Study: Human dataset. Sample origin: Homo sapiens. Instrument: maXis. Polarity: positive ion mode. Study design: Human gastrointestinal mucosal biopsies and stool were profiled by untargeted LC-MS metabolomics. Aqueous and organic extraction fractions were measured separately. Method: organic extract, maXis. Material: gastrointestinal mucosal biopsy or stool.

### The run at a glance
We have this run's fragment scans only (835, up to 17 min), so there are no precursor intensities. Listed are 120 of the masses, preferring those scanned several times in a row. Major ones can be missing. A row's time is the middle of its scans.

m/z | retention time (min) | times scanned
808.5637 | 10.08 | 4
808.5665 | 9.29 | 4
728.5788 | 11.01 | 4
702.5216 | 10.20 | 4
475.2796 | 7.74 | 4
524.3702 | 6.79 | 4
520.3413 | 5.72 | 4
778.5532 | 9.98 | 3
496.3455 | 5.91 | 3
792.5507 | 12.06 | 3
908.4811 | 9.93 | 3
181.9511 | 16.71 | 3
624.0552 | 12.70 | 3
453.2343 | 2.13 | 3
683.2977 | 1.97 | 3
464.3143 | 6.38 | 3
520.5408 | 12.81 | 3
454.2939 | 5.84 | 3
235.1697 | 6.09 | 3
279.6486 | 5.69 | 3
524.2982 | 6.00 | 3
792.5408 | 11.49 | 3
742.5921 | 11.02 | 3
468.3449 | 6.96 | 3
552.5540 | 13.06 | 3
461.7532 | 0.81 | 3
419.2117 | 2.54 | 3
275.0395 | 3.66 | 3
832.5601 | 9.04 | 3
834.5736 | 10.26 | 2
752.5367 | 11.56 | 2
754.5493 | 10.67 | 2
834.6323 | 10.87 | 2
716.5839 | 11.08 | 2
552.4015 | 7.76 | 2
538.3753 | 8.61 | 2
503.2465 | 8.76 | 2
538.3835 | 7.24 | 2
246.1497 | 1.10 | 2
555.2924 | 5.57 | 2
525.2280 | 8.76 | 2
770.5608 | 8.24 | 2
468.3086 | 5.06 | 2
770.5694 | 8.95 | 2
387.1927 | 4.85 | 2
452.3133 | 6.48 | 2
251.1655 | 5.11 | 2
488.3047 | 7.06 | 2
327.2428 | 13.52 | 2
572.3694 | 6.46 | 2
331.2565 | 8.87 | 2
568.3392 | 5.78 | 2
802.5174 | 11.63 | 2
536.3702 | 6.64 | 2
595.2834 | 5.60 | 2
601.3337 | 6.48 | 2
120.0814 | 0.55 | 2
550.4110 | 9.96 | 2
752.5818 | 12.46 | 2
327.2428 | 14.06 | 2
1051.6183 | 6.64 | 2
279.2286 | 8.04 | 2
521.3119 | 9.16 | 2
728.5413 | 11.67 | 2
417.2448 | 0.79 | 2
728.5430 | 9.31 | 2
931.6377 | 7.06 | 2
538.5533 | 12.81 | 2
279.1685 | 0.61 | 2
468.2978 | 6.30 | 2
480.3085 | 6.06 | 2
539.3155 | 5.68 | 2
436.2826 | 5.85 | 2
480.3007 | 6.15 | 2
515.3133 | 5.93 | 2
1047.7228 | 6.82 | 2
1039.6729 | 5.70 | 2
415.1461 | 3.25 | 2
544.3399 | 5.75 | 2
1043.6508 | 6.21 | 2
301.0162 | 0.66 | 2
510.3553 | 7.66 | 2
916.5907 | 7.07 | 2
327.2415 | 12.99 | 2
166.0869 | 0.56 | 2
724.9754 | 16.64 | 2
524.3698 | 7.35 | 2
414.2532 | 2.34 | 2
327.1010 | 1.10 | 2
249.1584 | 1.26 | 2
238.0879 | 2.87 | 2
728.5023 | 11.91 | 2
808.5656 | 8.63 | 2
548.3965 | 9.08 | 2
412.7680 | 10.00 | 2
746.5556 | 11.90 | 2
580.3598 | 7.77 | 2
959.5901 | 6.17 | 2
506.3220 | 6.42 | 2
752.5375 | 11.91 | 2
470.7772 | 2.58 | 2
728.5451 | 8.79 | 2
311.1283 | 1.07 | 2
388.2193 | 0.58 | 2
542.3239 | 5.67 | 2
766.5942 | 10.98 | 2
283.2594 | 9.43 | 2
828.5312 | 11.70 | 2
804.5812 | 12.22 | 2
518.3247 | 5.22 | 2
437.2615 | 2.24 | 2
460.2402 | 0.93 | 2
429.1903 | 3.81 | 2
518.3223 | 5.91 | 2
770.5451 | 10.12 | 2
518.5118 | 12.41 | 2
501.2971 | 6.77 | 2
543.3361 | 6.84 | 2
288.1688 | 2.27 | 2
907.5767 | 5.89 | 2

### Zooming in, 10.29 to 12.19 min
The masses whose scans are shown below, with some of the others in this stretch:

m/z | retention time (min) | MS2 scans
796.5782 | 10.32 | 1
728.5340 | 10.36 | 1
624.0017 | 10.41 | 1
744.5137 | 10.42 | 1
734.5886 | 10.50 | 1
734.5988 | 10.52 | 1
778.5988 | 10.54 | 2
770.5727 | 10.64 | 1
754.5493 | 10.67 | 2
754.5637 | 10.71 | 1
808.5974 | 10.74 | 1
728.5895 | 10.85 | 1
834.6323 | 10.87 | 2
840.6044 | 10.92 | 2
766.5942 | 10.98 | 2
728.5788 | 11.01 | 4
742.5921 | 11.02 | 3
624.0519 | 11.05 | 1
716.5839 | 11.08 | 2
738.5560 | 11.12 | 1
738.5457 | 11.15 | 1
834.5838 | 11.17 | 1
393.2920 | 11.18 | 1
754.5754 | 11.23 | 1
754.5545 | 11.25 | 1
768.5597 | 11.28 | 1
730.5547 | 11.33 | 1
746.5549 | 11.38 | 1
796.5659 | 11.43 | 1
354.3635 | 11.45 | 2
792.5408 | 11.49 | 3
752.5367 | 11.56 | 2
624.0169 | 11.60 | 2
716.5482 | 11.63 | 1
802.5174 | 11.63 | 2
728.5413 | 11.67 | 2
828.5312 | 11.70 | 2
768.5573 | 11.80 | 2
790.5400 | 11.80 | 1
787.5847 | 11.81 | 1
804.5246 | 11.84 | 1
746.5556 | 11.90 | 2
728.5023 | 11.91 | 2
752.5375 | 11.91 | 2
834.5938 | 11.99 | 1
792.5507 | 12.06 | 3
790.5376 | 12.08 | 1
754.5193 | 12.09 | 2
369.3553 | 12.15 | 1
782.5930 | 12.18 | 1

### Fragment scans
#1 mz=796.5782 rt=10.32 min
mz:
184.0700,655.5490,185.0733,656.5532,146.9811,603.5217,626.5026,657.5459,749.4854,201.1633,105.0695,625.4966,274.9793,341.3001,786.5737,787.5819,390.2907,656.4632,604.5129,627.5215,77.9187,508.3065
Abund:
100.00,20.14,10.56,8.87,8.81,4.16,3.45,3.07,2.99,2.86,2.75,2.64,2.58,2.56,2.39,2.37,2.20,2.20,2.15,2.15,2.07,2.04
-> Tentative composition C45H83NO8P+.

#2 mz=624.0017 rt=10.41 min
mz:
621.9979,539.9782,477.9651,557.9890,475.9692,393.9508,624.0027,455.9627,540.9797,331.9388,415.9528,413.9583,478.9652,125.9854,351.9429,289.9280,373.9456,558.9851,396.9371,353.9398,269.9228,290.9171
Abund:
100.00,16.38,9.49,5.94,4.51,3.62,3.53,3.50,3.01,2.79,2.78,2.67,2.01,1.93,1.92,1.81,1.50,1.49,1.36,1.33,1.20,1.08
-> Likely inorganic or metal-containing ion. Confidence 0.80.

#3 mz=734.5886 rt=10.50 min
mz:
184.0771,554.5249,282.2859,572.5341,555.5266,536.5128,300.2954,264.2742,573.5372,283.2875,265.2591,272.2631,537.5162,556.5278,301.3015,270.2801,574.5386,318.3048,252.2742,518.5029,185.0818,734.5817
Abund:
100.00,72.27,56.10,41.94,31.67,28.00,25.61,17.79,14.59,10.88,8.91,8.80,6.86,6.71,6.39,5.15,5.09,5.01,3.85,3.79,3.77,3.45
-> Neutral losses: C6H10O5 to 572.5341, C6H12O6 to 554.5249.

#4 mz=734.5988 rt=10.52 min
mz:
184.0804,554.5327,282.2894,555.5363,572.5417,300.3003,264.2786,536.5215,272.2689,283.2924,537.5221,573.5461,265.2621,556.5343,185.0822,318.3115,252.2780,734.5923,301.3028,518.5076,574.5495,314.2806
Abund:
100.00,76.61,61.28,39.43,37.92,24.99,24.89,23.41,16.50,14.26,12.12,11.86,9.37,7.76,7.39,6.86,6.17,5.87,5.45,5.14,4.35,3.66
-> Neutral losses: C6H10O5 to 572.5417, C6H12O6 to 554.5327.

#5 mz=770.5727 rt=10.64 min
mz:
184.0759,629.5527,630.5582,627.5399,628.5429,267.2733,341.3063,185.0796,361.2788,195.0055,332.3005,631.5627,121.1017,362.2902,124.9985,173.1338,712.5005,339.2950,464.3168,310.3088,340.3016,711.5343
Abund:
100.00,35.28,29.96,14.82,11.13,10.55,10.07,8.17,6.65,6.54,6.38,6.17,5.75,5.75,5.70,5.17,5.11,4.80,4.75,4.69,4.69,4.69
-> Tentative composition C43H81NO8P+. Confidence 0.80.
Peaks: 121.1017 C9H13+; 124.9985 C2H6O4P+; 173.1338 C13H17+; 184.0759 C12H10NO+; 195.0055 C5H8O6P+; 310.3088 C20H40NO+; 340.3016 C24H38N+; 341.3063 C21H41O3+; 362.2902 C19H40NO5+; 464.3168 C23H47NO6P+; 627.5399 C41H71O4+; 628.5429 C37H75NO4P+; 629.5527 C41H73O4+; 630.5582 C37H77NO4P+; 711.5343 C41H76O7P+

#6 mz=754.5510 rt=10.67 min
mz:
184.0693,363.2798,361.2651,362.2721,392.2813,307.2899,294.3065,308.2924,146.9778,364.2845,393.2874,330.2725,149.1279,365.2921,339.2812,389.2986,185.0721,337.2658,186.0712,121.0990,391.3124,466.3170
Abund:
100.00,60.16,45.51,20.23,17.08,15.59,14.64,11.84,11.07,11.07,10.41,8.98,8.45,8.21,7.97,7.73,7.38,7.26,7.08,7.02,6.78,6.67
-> Unknown.

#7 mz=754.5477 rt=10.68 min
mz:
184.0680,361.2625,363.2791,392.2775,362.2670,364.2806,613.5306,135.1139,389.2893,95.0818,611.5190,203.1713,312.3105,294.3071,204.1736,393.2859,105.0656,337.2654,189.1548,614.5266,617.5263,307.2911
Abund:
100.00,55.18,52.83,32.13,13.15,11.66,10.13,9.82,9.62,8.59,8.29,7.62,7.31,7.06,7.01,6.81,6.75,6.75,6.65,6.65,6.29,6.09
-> Neutral losses: C2H8NO4P to 613.5306.

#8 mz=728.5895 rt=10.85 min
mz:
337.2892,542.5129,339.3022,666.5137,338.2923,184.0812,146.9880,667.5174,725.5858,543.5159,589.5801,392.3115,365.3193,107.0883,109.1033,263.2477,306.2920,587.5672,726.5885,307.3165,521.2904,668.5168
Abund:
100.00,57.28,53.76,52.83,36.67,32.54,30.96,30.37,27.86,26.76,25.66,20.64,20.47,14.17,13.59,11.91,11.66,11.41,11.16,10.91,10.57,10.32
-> Neutral losses: C2H8NO4P to 587.5672.

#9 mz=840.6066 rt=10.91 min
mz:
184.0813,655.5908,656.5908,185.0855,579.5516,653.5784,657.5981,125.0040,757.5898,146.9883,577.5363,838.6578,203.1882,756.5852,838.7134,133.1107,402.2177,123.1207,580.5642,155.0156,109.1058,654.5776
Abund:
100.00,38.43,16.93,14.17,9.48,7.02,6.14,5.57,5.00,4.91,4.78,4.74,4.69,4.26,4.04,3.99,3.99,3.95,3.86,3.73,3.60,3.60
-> Tentative composition C45H88NNaO9P+. This ion alone may not settle the call. Confidence 0.56.
Peaks: 184.0813 C5H14NO6+; 579.5516 C39H72NaO+

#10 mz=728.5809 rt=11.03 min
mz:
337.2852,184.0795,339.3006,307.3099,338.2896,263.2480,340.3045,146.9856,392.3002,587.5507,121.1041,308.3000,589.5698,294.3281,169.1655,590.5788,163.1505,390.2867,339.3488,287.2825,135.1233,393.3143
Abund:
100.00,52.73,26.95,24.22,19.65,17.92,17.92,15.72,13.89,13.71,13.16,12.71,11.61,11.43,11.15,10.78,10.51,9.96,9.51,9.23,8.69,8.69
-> Tentatively the lipid SM 34:0;O2 (C39H81N2O6P, [M+Na]+). What was isolated is the M+1 isotope of that ion. Confidence 0.56.

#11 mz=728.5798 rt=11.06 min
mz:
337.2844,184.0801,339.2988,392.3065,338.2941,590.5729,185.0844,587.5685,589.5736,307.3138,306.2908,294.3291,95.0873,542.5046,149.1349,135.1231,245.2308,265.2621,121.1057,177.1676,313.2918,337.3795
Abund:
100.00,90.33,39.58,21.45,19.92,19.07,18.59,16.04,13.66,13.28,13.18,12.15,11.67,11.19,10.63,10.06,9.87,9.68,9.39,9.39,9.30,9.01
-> Tentative composition C39H81N2NaO6P+. What was isolated is the M+1 isotope of that ion. Confidence 0.53.

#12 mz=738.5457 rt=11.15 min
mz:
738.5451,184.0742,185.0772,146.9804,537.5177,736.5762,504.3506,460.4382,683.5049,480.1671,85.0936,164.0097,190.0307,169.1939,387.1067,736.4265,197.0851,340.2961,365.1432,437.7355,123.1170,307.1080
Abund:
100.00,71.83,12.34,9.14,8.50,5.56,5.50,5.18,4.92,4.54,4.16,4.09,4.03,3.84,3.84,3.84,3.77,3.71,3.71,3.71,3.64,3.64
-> C42H77NO7P+; most likely C42H76NO7P as [M+H]+. No structure assigned. Confidence 0.76.
Peaks: 123.1170 C9H15+; 164.0097 C4H7NO4P+; 169.1939 C12H25+; 307.1080 C16H20O4P+; 460.4382 C27H58NO4+; 683.5049 C39H72O7P+; 738.5451 C42H77NO7P+ (precursor)

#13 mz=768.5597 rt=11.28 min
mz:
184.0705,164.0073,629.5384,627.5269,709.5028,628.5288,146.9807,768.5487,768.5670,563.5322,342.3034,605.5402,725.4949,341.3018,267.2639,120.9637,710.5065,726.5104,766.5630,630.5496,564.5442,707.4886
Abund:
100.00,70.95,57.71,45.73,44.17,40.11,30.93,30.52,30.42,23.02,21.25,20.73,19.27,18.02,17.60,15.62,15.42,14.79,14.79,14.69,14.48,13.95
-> Tentative composition C43H79NO8P+. A better scan would help confirm this. Confidence 0.59.
Peaks: 342.3034 C20H40NO3+; 630.5496 C40H72NO4+; 726.5104 C40H73NO8P+; 768.5487 C43H79NO8P+ (precursor)

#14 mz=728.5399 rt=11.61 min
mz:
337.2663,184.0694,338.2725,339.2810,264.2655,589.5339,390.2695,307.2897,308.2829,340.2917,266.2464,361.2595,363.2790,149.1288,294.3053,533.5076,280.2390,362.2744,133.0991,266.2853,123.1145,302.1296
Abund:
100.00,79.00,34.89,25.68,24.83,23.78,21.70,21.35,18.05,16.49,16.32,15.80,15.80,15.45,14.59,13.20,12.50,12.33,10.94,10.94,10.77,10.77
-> Tentative composition C44H75NO5P+. This ion alone may not settle the call. Confidence 0.53.
Peaks: 266.2464 C17H32NO+; 266.2853 C18H36N+; 589.5339 C42H69O+

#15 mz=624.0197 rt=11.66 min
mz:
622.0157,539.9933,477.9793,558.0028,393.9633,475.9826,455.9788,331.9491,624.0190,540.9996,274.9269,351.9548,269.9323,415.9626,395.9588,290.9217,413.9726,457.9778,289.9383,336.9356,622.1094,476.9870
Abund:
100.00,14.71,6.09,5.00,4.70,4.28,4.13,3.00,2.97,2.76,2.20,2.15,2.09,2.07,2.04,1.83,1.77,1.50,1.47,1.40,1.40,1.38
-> Likely inorganic or metal-containing ion. Confidence 0.80.

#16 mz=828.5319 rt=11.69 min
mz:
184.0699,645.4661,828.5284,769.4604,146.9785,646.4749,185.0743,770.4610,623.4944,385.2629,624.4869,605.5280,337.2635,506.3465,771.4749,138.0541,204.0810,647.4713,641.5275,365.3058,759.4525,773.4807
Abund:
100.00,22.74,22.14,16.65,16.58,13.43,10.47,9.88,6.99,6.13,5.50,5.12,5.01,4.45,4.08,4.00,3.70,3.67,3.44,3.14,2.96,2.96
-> Tentative composition C42H80NNaO11P+. This ion alone may not settle the call. Confidence 0.67.
Peaks: 769.4604 C39H71NaO11P+; 770.4610 C38H70NNaO11P+; 771.4749 C39H73NaO11P+; 828.5284 C42H80NNaO11P+ (precursor)

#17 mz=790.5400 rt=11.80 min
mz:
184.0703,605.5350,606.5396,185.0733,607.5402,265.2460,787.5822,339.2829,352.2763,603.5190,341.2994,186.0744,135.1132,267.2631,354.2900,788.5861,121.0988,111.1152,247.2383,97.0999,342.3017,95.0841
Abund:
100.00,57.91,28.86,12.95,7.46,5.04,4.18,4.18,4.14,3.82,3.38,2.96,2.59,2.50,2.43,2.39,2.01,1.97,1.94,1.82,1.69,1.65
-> Tentative composition C45H77NO8P+. A better scan would help confirm this.

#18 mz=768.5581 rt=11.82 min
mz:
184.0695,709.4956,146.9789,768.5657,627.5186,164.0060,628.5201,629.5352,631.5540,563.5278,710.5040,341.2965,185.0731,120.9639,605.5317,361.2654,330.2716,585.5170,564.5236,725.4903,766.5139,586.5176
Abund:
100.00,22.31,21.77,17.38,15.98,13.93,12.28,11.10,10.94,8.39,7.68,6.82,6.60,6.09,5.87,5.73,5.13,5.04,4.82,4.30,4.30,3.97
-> Tentative composition C43H79NO8P+.

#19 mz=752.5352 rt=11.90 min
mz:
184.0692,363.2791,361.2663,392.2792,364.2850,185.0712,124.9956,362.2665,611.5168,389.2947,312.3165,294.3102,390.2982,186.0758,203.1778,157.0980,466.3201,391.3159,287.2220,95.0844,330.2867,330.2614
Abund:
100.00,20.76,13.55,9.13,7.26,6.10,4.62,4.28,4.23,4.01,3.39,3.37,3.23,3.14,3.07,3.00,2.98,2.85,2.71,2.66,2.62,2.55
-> Composition C41H80KNO6P+; not identified further. This ion alone may not settle the call. Much of the strong signal is not assigned to this ion.

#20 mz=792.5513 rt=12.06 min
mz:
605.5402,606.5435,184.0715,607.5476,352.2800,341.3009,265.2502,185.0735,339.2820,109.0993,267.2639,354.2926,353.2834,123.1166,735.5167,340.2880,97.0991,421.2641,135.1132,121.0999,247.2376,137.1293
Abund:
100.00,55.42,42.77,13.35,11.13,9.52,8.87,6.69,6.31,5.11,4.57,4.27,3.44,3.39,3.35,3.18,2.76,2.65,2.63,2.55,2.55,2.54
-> Tentatively the lipid PE 40:6 (C45H78NO8P, [M+H]+). A better scan would help confirm this. Confidence 0.56.

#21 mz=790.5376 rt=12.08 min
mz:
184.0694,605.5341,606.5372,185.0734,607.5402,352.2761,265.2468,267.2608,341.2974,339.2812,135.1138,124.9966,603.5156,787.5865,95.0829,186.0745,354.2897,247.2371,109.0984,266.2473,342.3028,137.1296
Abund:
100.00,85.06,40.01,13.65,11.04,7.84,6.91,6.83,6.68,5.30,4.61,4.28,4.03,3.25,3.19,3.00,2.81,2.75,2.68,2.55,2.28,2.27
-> Composition C45H77NO8P+; not identified further. A better scan would help confirm this.

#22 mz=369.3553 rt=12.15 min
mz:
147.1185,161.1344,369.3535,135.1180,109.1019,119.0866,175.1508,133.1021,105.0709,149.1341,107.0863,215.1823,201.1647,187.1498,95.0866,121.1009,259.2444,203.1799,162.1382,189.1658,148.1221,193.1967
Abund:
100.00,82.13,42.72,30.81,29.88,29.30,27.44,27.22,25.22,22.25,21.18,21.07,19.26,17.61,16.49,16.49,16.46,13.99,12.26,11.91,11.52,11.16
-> C27H45+; most likely C27H48O2 as [M+H-2H2O]+. No structure assigned. Confidence 0.84.
Peaks: 95.0866 C7H11+; 105.0709 C8H9+; 107.0863 C8H11+; 109.1019 C8H13+; 119.0866 C9H11+; 121.1009 C9H13+; 133.1021 C10H13+; 135.1180 C10H15+; 147.1185 C11H15+; 149.1341 C11H17+; 187.1498 C14H19+; 189.1658 C14H21+; 193.1967 C14H25+; 201.1647 C15H21+; 203.1799 C15H23+; 259.2444 C19H31+; 369.3535 C27H45+ (precursor)
Structure candidates for C27H48O2 [M+H-2H2O]+, most likely first: 5-beta-cholestan-3-beta,6-beta-diol, CC(C)CCCC(C)C1CCC2C3CC(O)C4CC(O)CCC4(C)C3CCC12C (0.13); CC(C)CCCC(C)C1CCC2C3CCC4CC(O)CC(O)C4(C)C3CCC12C (0.06); 5beta-cholestane-3alpha,7alpha-diol, CC(C)CCCC(C)C1CCC2C3C(O)CC4CC(O)CCC4(C)C3CCC12C (0.05); 5alpha-Hydroxycholesterol, CC(C)CCCC(C)C1CCC2C3CCC4(O)CC(O)CCC4(C)C3CCC12C (0.05); other (0.71)

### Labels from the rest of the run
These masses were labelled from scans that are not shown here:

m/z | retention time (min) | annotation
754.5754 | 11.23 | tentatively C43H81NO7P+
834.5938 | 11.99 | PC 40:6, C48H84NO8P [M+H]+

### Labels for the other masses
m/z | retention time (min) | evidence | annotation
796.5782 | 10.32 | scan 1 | tentatively C45H83NO8P+
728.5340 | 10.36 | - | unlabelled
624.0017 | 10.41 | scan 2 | probably an inorganic or metal-containing ion
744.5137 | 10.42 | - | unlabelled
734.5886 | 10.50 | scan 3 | unlabelled
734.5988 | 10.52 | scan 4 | unlabelled
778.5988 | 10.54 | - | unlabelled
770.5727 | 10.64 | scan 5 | tentatively C43H81NO8P+
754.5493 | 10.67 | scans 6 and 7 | unlabelled
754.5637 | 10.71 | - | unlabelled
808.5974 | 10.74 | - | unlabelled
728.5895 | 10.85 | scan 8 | unlabelled
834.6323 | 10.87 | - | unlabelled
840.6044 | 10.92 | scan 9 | tentatively C45H88NNaO9P+
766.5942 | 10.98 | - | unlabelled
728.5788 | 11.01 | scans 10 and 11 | perhaps an isotope peak of C39H81N2NaO6P+
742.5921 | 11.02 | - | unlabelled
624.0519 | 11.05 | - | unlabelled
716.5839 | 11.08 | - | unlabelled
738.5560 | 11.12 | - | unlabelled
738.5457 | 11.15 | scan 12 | probably C42H76NO7P [M+H]+
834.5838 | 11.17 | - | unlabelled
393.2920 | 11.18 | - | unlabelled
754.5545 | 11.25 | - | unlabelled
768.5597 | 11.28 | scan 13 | tentatively C43H79NO8P+
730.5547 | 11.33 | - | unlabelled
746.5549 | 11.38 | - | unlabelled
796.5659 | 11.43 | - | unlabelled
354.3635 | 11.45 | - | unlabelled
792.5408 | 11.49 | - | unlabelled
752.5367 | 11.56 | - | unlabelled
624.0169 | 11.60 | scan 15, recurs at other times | probably an inorganic or metal-containing ion (perhaps background, or a peak's tail)
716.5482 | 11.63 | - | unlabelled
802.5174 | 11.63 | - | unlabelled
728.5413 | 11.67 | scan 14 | tentatively C44H75NO5P+
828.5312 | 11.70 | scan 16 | tentatively C42H80NNaO11P+
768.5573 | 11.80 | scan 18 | tentatively C43H79NO8P+
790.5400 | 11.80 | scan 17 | tentatively C45H77NO8P+
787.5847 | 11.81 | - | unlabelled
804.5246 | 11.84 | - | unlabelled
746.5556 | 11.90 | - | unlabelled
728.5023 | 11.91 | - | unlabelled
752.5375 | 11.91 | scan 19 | probably C41H80KNO6P+ (the spectrum may be mixed)
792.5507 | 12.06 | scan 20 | tentatively PE 40:6, C45H78NO8P [M+H]+
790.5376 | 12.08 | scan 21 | probably C45H77NO8P+
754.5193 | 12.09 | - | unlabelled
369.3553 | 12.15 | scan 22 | probably C27H48O2 [M+H-2H2O]+
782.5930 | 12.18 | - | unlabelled